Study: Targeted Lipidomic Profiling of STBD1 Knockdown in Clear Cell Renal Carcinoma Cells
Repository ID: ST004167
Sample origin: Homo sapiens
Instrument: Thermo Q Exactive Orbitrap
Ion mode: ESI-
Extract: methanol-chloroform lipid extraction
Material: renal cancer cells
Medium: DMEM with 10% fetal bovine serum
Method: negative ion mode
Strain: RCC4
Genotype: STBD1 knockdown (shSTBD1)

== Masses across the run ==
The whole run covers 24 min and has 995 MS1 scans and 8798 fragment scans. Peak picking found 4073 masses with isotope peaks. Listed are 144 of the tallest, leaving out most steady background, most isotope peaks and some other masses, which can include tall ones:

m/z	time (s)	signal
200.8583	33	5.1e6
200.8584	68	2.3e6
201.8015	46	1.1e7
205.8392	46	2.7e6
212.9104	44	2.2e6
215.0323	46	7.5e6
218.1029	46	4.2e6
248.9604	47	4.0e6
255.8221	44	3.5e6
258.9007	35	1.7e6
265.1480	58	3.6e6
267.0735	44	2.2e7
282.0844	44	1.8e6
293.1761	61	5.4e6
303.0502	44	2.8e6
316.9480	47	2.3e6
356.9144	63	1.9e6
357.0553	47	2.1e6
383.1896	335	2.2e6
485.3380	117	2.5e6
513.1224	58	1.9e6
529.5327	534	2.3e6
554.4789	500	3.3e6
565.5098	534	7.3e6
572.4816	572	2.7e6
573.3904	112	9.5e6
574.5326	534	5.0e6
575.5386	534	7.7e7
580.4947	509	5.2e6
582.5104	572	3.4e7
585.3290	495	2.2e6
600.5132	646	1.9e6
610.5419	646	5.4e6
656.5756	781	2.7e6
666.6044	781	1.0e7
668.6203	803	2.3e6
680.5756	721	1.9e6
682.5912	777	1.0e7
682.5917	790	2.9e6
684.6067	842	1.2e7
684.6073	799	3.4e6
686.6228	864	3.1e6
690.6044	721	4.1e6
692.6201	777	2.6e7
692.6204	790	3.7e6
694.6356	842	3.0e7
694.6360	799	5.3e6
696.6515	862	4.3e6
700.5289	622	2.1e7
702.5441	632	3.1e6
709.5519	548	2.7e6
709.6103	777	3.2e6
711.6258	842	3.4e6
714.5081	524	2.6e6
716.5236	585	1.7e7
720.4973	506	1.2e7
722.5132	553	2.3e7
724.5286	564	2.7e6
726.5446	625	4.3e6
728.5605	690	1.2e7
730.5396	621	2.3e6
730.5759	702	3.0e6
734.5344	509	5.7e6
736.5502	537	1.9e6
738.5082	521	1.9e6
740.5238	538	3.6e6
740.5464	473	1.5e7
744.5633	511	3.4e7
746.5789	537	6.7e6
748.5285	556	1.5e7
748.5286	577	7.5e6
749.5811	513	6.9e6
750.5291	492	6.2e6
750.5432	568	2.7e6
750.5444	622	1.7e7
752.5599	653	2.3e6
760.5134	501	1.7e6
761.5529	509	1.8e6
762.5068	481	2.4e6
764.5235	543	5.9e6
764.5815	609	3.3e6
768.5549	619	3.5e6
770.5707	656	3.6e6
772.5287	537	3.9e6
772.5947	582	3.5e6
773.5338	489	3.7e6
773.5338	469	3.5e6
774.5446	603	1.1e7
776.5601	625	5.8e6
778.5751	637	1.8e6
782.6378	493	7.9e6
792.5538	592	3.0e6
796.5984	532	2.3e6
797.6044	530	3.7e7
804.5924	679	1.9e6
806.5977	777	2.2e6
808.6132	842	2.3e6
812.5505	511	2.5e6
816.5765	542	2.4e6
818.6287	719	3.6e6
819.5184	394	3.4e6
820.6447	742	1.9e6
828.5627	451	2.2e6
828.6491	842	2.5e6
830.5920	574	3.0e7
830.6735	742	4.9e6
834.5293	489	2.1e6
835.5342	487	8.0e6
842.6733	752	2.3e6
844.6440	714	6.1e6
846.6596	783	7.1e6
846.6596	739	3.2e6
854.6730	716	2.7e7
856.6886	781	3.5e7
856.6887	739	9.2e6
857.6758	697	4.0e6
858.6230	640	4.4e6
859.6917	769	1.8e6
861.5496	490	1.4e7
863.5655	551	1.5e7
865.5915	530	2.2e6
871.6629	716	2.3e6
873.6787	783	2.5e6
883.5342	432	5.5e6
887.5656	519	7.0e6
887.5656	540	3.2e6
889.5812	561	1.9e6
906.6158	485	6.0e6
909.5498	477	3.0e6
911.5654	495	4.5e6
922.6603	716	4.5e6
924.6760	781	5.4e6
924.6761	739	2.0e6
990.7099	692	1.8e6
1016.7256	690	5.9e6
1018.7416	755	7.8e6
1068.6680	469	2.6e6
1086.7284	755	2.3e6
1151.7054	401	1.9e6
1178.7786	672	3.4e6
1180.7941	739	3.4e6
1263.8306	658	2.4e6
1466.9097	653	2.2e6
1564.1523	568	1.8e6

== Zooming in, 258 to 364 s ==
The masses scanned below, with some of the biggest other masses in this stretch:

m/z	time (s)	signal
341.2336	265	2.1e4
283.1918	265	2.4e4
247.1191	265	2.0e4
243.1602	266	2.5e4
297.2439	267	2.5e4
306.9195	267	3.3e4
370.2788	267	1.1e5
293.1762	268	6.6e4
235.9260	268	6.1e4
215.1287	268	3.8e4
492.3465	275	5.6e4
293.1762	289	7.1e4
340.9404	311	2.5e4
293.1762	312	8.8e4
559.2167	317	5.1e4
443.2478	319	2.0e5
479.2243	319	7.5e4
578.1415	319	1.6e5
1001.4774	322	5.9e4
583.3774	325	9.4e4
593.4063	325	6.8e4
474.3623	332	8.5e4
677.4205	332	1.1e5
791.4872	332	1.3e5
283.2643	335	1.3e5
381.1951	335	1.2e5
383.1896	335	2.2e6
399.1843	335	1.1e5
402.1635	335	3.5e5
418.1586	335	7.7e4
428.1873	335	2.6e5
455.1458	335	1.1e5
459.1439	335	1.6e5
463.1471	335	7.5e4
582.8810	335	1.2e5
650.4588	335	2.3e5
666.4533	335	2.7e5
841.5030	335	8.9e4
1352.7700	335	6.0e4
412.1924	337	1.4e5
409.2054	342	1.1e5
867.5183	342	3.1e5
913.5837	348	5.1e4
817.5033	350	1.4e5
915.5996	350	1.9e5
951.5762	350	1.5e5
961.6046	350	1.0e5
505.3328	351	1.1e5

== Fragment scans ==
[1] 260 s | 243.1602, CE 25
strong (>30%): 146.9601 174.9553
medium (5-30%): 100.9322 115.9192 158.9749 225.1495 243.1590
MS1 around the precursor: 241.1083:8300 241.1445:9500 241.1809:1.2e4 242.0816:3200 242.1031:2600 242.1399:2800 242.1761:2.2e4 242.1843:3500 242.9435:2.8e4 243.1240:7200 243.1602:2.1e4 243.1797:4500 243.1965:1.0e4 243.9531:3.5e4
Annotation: Best ion formula, uncertain: C13H23O4-. Much of the strong signal is not assigned to this ion. The spectrum may be mixed.

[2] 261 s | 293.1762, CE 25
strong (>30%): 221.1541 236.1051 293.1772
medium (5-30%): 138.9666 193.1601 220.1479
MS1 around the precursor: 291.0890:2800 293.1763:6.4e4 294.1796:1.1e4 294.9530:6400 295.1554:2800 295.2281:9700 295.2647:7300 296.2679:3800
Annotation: Likely formula C17H26O4 ([M-H]-, ion C17H25O4-). Confidence 0.99.
Fragment ions: 193.1601 = C13H21O- | 221.1541 = C14H21O2- (C3H4O2 lost) | 236.1051 = C13H16O4-• | 293.1772 = C17H25O4- precursor
Chance of each structure for C17H26O4 [M-H]-: CC(C)(C)C1=CC(O)(CCC(=O)O)C=C(C(C)(C)C)C1=O (0.05) | CCOC(=O)C1=CC(O)(C(C)(C)C)C(=O)C(C(C)(C)C)=C1 (0.04) | CCOC(=O)c1cc(O)c(C(C)(C)C)c(C(C)(C)C)c1O (in silico) (0.04) | other (0.87)

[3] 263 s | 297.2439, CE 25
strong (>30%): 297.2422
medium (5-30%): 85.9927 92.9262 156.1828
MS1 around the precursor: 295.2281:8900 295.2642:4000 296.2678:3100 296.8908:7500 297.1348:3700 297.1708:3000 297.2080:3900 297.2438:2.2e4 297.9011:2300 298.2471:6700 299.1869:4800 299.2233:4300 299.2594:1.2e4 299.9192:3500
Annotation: Best ion formula, uncertain: C18H33O3-.

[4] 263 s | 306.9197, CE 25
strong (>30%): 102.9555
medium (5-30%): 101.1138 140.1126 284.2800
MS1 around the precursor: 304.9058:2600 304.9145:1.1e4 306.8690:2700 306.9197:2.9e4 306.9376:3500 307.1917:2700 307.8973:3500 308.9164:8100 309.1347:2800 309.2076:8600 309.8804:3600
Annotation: Likely inorganic or metal-containing ion. This scan alone may not settle the call. Confidence 0.78.

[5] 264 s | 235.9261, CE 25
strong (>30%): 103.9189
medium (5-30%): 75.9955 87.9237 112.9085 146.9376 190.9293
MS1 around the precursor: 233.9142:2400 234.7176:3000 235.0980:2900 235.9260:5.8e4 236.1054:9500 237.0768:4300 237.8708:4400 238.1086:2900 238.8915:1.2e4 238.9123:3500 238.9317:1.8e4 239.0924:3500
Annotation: Likely inorganic or metal-containing ion. Confidence 0.80.

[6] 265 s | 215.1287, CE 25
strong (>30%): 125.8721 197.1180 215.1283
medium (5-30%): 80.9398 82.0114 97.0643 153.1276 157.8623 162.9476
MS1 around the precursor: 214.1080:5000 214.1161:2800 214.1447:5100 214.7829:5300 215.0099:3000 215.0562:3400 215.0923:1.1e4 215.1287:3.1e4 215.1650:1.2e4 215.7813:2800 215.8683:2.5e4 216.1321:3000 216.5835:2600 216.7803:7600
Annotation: Likely formula C11H20O4 ([M-H]-, ion C11H19O4-). The spectrum may be mixed.

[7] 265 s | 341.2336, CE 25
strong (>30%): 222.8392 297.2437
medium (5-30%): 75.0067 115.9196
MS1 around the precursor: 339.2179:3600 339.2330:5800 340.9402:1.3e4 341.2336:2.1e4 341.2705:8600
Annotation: Best ion formula, uncertain: C19H33O5-. Confidence 0.58. The spectrum may be mixed.
Fragment ions: 297.2437 = C18H33O3- (CO2 lost)

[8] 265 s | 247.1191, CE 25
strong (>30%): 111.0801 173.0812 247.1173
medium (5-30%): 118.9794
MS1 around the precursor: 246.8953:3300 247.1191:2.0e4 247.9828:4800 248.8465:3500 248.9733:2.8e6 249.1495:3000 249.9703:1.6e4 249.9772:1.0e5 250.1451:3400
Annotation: Best ion formula, uncertain: C11H19O6-. Confidence 0.64.
Fragment ions: 173.0812 = C8H13O4- (C3H6O2 lost) | 247.1173 = C11H19O6- precursor

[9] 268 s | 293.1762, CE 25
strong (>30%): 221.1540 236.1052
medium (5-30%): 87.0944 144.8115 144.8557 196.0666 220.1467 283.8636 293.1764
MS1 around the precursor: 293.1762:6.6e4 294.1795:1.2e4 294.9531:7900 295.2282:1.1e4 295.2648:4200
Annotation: Likely formula C17H26O4 ([M-H]-, ion C17H25O4-). Confidence 0.97.
Fragment ions: 220.1467 = C14H20O2-• | 221.1540 = C14H21O2- (C3H4O2 lost) | 236.1052 = C13H16O4-• | 293.1764 = C17H25O4- precursor
Chance of each structure for C17H26O4 [M-H]-: CC(C)(C)C1=CC(O)(CCC(=O)O)C=C(C(C)(C)C)C1=O (0.36) | CCOC(=O)C1=CC(O)(C(C)(C)C)C(=O)C(C(C)(C)C)=C1 (0.04) | (3,5-ditert-butyl-4-hydroxyphenyl) 3-hydroxypropanoate, CC(C)(C)c1cc(OC(=O)CCO)cc(C(C)(C)C)c1O (0.04) | other (0.56)

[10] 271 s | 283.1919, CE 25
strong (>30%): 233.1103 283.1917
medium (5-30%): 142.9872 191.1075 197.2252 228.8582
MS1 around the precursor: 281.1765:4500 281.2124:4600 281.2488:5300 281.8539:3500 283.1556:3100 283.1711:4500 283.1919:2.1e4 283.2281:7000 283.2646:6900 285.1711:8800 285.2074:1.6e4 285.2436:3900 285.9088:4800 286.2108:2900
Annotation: Best ion formula, uncertain: C16H27O4-. This scan alone may not settle the call.

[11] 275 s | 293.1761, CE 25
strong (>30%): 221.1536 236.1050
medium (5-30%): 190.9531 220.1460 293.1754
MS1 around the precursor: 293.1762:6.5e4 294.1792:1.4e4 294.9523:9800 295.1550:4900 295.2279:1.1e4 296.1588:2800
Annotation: Likely formula C17H26O4 ([M-H]-, ion C17H25O4-). Confidence 0.99.
Fragment ions: 220.1460 = C14H20O2-• | 221.1536 = C14H21O2- (C3H4O2 lost) | 236.1050 = C13H16O4-• | 293.1754 = C17H25O4- precursor
Chance of each structure for C17H26O4 [M-H]-: CC(C)(C)C1=CC(O)(CCC(=O)O)C=C(C(C)(C)C)C1=O (0.37) | CCOC(=O)C1=CC(O)(C(C)(C)C)C(=O)C(C(C)(C)C)=C1 (0.04) | (3,5-ditert-butyl-4-hydroxyphenyl) 3-hydroxypropanoate, CC(C)(C)c1cc(OC(=O)CCO)cc(C(C)(C)C)c1O (0.04) | other (0.55)

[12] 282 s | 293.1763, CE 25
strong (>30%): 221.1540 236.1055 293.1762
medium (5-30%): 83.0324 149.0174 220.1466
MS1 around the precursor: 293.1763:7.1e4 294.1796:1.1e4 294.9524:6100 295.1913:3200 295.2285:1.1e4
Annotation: Likely formula C17H26O4 ([M-H]-, ion C17H25O4-). Confidence 0.98.
Fragment ions: 220.1466 = C14H20O2-• | 221.1540 = C14H21O2- (C3H4O2 lost) | 236.1055 = C13H16O4-• | 293.1762 = C17H25O4- precursor
Chance of each structure for C17H26O4 [M-H]-: CC(C)(C)C1=CC(O)(CCC(=O)O)C=C(C(C)(C)C)C1=O (0.36) | CCOC(=O)C1=CC(O)(C(C)(C)C)C(=O)C(C(C)(C)C)=C1 (0.04) | (3,5-ditert-butyl-4-hydroxyphenyl) 3-hydroxypropanoate, CC(C)(C)c1cc(OC(=O)CCO)cc(C(C)(C)C)c1O (0.04) | other (0.56)

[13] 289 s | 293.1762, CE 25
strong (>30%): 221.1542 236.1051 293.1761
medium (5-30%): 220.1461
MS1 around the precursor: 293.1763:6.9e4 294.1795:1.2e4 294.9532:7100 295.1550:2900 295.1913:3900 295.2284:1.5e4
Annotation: Likely formula C17H26O4 ([M-H]-, ion C17H25O4-). Confidence 0.99.
Fragment ions: 220.1461 = C14H20O2-• | 221.1542 = C14H21O2- (C3H4O2 lost) | 236.1051 = C13H16O4-• | 293.1761 = C17H25O4- precursor
Chance of each structure for C17H26O4 [M-H]-: CC(C)(C)C1=CC(O)(CCC(=O)O)C=C(C(C)(C)C)C1=O (0.37) | CCOC(=O)C1=CC(O)(C(C)(C)C)C(=O)C(C(C)(C)C)=C1 (0.04) | (3,5-ditert-butyl-4-hydroxyphenyl) 3-hydroxypropanoate, CC(C)(C)c1cc(OC(=O)CCO)cc(C(C)(C)C)c1O (0.04) | other (0.55)

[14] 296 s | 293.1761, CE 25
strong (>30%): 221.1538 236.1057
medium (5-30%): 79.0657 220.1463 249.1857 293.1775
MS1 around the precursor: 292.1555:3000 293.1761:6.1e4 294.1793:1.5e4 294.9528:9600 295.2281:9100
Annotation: Likely formula C17H26O4 ([M-H]-, ion C17H25O4-). Confidence 0.98.
Fragment ions: 220.1463 = C14H20O2-• | 221.1538 = C14H21O2- (C3H4O2 lost) | 236.1057 = C13H16O4-• | 249.1857 = C16H25O2- (CO2 lost) | 293.1775 = C17H25O4- precursor
Chance of each structure for C17H26O4 [M-H]-: CC(C)(C)C1=CC(O)(CCC(=O)O)C=C(C(C)(C)C)C1=O (0.37) | CCOC(=O)C1=CC(O)(C(C)(C)C)C(=O)C(C(C)(C)C)=C1 (0.04) | (3,5-ditert-butyl-4-hydroxyphenyl) 3-hydroxypropanoate, CC(C)(C)c1cc(OC(=O)CCO)cc(C(C)(C)C)c1O (0.04) | other (0.55)

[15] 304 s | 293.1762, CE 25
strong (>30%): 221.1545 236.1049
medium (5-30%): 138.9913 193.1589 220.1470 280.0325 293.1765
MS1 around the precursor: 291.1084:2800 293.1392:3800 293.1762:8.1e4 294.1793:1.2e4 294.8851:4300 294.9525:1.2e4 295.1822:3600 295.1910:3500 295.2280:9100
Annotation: Likely formula C17H26O4 ([M-H]-, ion C17H25O4-). Confidence 0.97.
Fragment ions: 193.1589 = C13H21O- | 220.1470 = C14H20O2-• | 221.1545 = C14H21O2- (C3H4O2 lost) | 236.1049 = C13H16O4-• | 293.1765 = C17H25O4- precursor
Chance of each structure for C17H26O4 [M-H]-: CC(C)(C)C1=CC(O)(CCC(=O)O)C=C(C(C)(C)C)C1=O (0.36) | CCOC(=O)C1=CC(O)(C(C)(C)C)C(=O)C(C(C)(C)C)=C1 (0.04) | (3,5-ditert-butyl-4-hydroxyphenyl) 3-hydroxypropanoate, CC(C)(C)c1cc(OC(=O)CCO)cc(C(C)(C)C)c1O (0.04) | other (0.56)

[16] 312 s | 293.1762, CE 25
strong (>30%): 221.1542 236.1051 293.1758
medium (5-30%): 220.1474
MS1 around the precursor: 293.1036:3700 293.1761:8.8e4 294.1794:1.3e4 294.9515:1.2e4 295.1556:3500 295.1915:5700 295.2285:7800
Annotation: Likely formula C17H26O4 ([M-H]-, ion C17H25O4-). Confidence 0.99.
Fragment ions: 220.1474 = C14H20O2-• | 221.1542 = C14H21O2- (C3H4O2 lost) | 236.1051 = C13H16O4-• | 293.1758 = C17H25O4- precursor
Chance of each structure for C17H26O4 [M-H]-: CC(C)(C)C1=CC(O)(CCC(=O)O)C=C(C(C)(C)C)C1=O (0.37) | CCOC(=O)C1=CC(O)(C(C)(C)C)C(=O)C(C(C)(C)C)=C1 (0.04) | (3,5-ditert-butyl-4-hydroxyphenyl) 3-hydroxypropanoate, CC(C)(C)c1cc(OC(=O)CCO)cc(C(C)(C)C)c1O (0.04) | other (0.55)

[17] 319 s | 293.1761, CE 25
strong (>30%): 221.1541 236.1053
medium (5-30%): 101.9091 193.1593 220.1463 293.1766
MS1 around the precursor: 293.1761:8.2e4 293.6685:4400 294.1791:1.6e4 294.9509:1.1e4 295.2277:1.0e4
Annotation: The ion is C17H25O4-. Confidence 1.00.
Fragment ions: 193.1593 = C13H21O- | 220.1463 = C14H20O2-• | 221.1541 = C14H21O2- (C3H4O2 lost) | 236.1053 = C13H16O4-• | 293.1766 = C17H25O4- precursor

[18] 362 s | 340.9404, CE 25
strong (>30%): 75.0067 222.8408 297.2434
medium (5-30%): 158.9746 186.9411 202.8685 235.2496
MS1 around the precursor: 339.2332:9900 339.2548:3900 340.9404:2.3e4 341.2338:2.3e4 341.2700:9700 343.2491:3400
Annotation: Likely inorganic or metal-containing ion. This scan alone may not settle the call. Confidence 0.78. The spectrum may be mixed.

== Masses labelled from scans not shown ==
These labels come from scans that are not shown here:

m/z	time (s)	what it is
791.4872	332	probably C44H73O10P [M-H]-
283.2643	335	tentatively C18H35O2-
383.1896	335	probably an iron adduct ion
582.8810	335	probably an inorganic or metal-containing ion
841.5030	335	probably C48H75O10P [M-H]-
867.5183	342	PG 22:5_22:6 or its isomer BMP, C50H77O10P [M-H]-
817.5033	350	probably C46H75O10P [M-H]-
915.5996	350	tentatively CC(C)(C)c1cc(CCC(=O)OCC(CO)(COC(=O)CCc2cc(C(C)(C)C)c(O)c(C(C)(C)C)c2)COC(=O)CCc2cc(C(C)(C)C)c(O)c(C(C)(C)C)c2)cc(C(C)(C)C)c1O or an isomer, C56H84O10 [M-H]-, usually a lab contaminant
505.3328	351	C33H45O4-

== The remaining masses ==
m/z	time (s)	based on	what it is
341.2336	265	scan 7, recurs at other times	tentatively C19H33O5- (the spectrum may be mixed) (perhaps background, or a peak's tail)
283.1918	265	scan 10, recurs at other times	tentatively C16H27O4- (perhaps background, or a peak's tail)
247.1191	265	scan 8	tentatively C11H19O6-
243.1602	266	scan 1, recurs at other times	tentatively C13H23O4- (the spectrum may be mixed) (perhaps background, or a peak's tail)
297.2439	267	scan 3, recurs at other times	tentatively C18H33O3- (perhaps background, or a peak's tail)
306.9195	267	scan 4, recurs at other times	probably an inorganic or metal-containing ion (perhaps background, or a peak's tail)
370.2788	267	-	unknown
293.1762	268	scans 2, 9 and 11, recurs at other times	probably C17H26O4 [M-H]- (perhaps background, or a peak's tail)
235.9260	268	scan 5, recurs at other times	probably an inorganic or metal-containing ion (perhaps background, or a peak's tail)
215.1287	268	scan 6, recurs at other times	probably C11H20O4 [M-H]- (the spectrum may be mixed) (perhaps background, or a peak's tail)
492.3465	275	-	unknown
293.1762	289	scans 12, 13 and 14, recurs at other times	probably C17H26O4 [M-H]- (perhaps background, or a peak's tail)
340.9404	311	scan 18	probably an inorganic or metal-containing ion
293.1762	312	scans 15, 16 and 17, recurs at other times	probably C17H26O4 [M-H]- (perhaps background, or a peak's tail)
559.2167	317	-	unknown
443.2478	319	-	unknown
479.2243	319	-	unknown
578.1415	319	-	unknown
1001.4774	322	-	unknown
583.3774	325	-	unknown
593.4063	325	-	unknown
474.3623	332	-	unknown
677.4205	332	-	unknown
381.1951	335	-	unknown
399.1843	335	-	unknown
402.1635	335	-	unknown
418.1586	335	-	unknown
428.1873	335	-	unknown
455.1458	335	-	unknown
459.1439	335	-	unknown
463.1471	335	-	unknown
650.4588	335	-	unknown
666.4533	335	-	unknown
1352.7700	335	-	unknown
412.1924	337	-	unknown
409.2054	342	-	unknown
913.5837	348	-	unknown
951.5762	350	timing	probably [M+Cl]- of the molecule that gives 915.5996 (C56H84O10), usually a lab contaminant
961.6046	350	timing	probably [M+HCOO]- of the molecule that gives 915.5996 (C56H84O10), usually a lab contaminant

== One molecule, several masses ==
- At 350 s, 3 masses probably come from one molecule, tentatively CC(C)(C)c1cc(CCC(=O)OCC(CO)(COC(=O)CCc2cc(C(C)(C)C)c(O)c(C(C)(C)C)c2)COC(=O)CCc2cc(C(C)(C)C)c(O)c(C(C)(C)C)c2)cc(C(C)(C)C)c1O or an isomer (C56H84O10), usually a lab contaminant: 915.5996 [M-H]-, 961.6046 [M+HCOO]- and 951.5762 [M+Cl]-.